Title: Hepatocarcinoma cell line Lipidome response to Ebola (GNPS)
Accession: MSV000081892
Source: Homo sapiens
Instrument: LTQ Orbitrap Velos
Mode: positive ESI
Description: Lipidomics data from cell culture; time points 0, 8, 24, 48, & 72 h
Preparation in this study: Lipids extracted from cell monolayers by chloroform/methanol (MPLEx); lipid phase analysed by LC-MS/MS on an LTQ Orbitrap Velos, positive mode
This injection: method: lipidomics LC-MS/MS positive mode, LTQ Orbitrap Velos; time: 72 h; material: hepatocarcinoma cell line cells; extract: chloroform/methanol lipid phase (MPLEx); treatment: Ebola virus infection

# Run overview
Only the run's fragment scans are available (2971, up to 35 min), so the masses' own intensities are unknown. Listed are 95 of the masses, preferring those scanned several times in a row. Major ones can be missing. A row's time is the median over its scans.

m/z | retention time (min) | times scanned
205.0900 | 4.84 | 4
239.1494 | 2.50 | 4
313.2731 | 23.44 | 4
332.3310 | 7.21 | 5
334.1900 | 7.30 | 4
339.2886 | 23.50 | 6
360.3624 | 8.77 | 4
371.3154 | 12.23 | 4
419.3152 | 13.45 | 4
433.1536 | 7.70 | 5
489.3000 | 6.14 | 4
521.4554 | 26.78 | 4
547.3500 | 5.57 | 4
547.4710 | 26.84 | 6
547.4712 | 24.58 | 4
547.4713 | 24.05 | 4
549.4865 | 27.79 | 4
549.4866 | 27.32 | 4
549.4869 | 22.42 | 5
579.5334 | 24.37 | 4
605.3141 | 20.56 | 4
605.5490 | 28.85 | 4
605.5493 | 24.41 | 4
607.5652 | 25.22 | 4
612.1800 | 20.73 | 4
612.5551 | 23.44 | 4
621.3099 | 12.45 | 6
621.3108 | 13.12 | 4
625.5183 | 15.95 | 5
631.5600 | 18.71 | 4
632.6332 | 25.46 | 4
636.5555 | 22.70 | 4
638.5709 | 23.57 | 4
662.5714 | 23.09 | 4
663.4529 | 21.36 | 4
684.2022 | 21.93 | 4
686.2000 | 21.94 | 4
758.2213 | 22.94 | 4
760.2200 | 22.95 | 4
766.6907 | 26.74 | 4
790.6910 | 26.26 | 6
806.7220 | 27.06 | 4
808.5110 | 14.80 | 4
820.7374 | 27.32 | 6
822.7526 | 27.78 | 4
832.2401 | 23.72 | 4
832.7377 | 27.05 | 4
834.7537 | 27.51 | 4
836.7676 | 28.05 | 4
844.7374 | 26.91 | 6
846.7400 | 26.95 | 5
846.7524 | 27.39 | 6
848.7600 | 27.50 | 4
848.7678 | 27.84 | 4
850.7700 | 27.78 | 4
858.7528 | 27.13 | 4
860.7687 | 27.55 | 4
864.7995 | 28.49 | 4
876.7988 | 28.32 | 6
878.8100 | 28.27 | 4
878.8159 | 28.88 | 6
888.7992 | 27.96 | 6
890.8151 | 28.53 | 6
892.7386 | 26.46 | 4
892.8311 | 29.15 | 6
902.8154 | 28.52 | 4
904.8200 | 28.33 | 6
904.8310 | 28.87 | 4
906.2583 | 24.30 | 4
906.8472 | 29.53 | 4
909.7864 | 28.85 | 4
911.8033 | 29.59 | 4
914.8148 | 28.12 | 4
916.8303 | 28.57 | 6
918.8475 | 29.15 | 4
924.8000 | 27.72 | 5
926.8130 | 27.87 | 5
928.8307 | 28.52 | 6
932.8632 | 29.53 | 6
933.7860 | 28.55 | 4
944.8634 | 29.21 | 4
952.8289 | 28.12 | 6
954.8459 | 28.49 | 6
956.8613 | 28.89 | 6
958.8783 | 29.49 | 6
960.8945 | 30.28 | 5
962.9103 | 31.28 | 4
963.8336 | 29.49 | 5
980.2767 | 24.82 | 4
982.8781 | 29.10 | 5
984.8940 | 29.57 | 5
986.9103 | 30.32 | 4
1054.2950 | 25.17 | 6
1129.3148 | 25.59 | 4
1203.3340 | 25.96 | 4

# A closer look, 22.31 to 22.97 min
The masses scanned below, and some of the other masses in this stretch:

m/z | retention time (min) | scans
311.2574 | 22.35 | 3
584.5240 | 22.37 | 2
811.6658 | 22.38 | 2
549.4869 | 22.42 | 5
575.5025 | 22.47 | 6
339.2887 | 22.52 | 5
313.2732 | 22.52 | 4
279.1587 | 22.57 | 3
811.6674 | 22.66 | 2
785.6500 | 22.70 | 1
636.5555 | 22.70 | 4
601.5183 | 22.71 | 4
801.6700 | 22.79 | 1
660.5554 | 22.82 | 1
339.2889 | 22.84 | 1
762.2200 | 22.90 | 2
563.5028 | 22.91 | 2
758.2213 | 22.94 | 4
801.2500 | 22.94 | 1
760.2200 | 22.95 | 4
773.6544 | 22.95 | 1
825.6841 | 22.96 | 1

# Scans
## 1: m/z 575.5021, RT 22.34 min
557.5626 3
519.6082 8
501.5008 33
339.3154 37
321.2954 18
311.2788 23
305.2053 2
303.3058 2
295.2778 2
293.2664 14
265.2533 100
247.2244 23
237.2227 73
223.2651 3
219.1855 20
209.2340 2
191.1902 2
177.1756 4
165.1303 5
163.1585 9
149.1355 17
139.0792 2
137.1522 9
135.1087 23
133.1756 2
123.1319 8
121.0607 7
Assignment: Best ion formula, uncertain: C37H67O4+.

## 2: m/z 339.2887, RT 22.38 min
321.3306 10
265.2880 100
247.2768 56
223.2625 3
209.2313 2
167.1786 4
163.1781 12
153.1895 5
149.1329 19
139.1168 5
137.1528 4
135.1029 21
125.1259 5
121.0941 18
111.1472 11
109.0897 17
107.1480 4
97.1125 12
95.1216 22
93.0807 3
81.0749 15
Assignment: Best ion formula, uncertain: C21H39O3+. Some main peaks are unassigned, so the spectrum may be mixed.

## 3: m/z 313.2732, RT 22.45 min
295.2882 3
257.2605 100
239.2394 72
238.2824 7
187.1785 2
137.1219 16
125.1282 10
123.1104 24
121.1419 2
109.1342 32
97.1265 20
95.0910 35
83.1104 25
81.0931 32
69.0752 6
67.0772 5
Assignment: Best ion formula, uncertain: C19H37O3+. A better scan would help confirm this. Some main peaks are unassigned, so the spectrum may be mixed.

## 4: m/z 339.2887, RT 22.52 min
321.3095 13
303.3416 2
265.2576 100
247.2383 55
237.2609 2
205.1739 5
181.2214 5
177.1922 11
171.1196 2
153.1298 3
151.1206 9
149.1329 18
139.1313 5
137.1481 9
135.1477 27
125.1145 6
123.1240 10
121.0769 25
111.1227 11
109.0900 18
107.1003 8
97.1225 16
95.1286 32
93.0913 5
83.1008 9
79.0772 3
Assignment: Best ion formula, uncertain: C21H39O3+. Some main peaks are unassigned, so the spectrum may be mixed.

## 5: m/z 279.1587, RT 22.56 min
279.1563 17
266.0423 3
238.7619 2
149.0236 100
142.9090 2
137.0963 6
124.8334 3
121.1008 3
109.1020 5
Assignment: [M+H]+ of C16H22O4; a weak lead is Dibutyl phthalate, CCCCOC(=O)c1ccccc1C(=O)OCCCC or something close to it. Confidence 0.51.
Fragment ions: 109.1020 = C8H13+ | 137.0963 = C9H13O+ | 149.0236 = C8H5O3+ | 279.1563 = precursor

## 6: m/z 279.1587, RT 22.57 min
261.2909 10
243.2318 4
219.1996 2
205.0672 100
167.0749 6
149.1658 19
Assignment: Ion formula C16H23O4+; adduct and structure open. A better scan would help confirm this. Some main peaks are unassigned, so the spectrum may be mixed.

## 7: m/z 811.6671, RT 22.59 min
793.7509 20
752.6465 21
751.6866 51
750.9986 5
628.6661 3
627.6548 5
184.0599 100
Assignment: Best ion formula, uncertain: C47H92N2O6P+. A better scan would help confirm this.

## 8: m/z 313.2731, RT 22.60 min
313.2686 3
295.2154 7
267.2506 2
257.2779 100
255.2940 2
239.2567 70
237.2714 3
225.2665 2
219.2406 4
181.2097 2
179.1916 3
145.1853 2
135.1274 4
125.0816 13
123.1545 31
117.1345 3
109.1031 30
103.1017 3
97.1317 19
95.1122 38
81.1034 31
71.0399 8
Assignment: Best ion formula, uncertain: C19H37O3+. A better scan would help confirm this. Some main peaks are unassigned, so the spectrum may be mixed.

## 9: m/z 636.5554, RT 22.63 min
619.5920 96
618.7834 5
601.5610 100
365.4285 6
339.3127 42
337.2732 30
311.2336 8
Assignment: Likely inorganic or metal-containing ion. Confidence 0.80.

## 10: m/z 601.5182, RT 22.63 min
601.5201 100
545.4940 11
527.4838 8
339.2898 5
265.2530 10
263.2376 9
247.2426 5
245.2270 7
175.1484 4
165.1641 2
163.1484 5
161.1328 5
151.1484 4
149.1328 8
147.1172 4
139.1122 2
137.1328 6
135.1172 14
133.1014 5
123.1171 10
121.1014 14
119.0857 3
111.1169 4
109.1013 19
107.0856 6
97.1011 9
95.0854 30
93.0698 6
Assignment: Best ion formula, uncertain: C39H69O4+. Confidence 0.85.
Fragment ions: 93.0698 = C7H9+ | 95.0854 = C7H11+ | 97.1011 = C7H13+ | 107.0856 = C8H11+ | 109.1013 = C8H13+ | 111.1169 = C8H15+ | 119.0857 = C9H11+ | 121.1014 = C9H13+ | 123.1171 = C9H15+ | 133.1014 = C10H13+ | 135.1172 = C10H15+ | 137.1328 = C10H17+ | 139.1122 = C9H15O+ | 147.1172 = C11H15+ | 149.1328 = C11H17+ | 151.1484 = C11H19+ | 161.1328 = C12H17+ | 163.1484 = C12H19+ | 165.1641 = C12H21+ | 175.1484 = C13H19+ | 245.2270 = C18H29+ | 247.2426 = C18H31+ | 263.2376 = C18H31O+ | 265.2530 = C18H33O+ | 339.2898 = C21H39O3+ | 527.4838 = C36H63O2+ | 545.4940 = C36H65O3+ | 601.5201 = precursor

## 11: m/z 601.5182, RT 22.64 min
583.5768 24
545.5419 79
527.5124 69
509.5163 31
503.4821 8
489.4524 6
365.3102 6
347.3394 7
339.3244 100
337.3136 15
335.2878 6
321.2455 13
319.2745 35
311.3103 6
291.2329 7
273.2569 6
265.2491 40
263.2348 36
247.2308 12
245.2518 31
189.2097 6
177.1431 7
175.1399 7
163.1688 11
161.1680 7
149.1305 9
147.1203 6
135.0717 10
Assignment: Best ion formula, uncertain: C39H69O4+. Some main peaks are unassigned, so the spectrum may be mixed.

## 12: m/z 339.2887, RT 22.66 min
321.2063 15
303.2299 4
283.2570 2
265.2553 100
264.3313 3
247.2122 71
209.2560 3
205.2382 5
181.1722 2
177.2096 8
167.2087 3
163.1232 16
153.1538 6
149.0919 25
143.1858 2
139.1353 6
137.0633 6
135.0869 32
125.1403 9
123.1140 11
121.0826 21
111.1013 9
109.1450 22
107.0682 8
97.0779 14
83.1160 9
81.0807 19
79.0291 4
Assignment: Best ion formula, uncertain: C21H39O3+. A better scan would help confirm this. Some main peaks are unassigned, so the spectrum may be mixed.

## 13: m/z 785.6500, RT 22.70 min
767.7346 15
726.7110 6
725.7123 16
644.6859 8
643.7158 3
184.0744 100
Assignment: [M+H]+ of SM 40:2;O2, C45H89N2O6P (rule-based lipid annotation). Only the total of carbons and double bonds is known.
Fragment ions: 184.0744 = C5H15NO4P+

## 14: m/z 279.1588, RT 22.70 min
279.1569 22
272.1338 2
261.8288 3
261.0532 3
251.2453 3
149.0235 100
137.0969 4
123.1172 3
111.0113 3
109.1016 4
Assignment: [M+H]+ of C16H22O4; a weak lead is Dibutyl phthalate, CCCCOC(=O)c1ccccc1C(=O)OCCCC or something close to it. Confidence 0.51.
Fragment ions: 109.1016 = C8H13+ | 149.0235 = C8H5O3+ | 279.1569 = precursor

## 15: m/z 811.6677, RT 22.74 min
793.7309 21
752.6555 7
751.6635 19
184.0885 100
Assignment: Ion C47H92N2O6P+, likely [M+H]+ of C47H91N2O6P; structure open. A better scan would help confirm this. Confidence 0.75.

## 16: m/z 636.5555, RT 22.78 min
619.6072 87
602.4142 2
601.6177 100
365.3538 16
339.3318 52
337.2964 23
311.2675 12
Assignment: Likely inorganic or metal-containing ion. Confidence 0.80.

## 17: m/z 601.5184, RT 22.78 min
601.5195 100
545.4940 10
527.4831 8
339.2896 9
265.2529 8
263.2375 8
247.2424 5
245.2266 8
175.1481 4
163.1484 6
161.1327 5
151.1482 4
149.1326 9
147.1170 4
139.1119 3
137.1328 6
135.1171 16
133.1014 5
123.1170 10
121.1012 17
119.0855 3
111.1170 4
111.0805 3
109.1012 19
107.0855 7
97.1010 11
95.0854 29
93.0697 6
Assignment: Ion C39H69O4+, likely [M+H-H2O]+ of C39H70O5; structure open. Confidence 0.85.
Fragment ions: 93.0697 = C7H9+ | 95.0854 = C7H11+ | 97.1010 = C7H13+ | 107.0855 = C8H11+ | 109.1012 = C8H13+ | 111.0805 = C7H11O+ | 111.1170 = C8H15+ | 119.0855 = C9H11+ | 121.1012 = C9H13+ | 123.1170 = C9H15+ | 133.1014 = C10H13+ | 135.1171 = C10H15+ | 137.1328 = C10H17+ | 139.1119 = C9H15O+ | 147.1170 = C11H15+ | 149.1326 = C11H17+ | 151.1482 = C11H19+ | 161.1327 = C12H17+ | 163.1484 = C12H19+ | 175.1481 = C13H19+ | 245.2266 = C18H29+ | 247.2424 = C18H31+ | 263.2375 = C18H31O+ | 265.2529 = C18H33O+ | 339.2896 = C21H39O3+ | 527.4831 = C36H63O2+ | 545.4940 = C36H65O3+ | 601.5195 = precursor

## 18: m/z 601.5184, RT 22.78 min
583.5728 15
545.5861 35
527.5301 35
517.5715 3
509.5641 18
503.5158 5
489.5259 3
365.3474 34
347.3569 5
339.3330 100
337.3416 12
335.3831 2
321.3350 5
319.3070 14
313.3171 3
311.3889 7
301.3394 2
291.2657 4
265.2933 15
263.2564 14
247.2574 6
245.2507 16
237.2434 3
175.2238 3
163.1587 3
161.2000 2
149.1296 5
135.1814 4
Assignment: Best ion formula, uncertain: C39H69O4+. A better scan would help confirm this. Some main peaks are unassigned, so the spectrum may be mixed.

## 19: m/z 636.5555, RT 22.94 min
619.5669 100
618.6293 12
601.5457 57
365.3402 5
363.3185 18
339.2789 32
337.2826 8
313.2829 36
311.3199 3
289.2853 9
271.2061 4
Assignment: Ion formula C39H74NO5+; adduct and structure open. A better scan would help confirm this. Some main peaks are unassigned, so the spectrum may be mixed.

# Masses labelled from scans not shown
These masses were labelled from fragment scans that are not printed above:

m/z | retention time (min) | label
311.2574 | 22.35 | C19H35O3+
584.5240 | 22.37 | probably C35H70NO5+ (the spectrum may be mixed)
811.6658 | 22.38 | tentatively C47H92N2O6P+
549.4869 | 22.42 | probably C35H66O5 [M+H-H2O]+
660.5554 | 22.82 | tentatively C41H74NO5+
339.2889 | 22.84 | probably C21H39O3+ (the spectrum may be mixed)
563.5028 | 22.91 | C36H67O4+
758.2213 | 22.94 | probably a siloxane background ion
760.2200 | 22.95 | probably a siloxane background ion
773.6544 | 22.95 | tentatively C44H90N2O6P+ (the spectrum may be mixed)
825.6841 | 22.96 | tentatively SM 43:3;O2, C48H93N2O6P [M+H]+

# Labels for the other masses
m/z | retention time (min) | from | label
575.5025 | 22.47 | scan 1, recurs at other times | tentatively C37H67O4+ (perhaps background, or a peak's tail)
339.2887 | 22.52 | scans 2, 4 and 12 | tentatively C21H39O3+ (the spectrum may be mixed)
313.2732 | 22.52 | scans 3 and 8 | tentatively C19H37O3+ (the spectrum may be mixed)
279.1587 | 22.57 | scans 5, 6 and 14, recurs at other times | tentatively Dibutyl phthalate or an isomer, C16H22O4 [M+H]+, usually a lab contaminant (perhaps background, or a peak's tail)
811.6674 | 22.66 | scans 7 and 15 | probably C47H91N2O6P [M+H]+
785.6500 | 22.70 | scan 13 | SM 40:2;O2, C45H89N2O6P [M+H]+
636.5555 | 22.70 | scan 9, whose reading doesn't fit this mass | not assigned
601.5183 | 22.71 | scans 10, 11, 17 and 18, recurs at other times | probably C39H70O5 [M+H-H2O]+ (perhaps background, or a peak's tail)
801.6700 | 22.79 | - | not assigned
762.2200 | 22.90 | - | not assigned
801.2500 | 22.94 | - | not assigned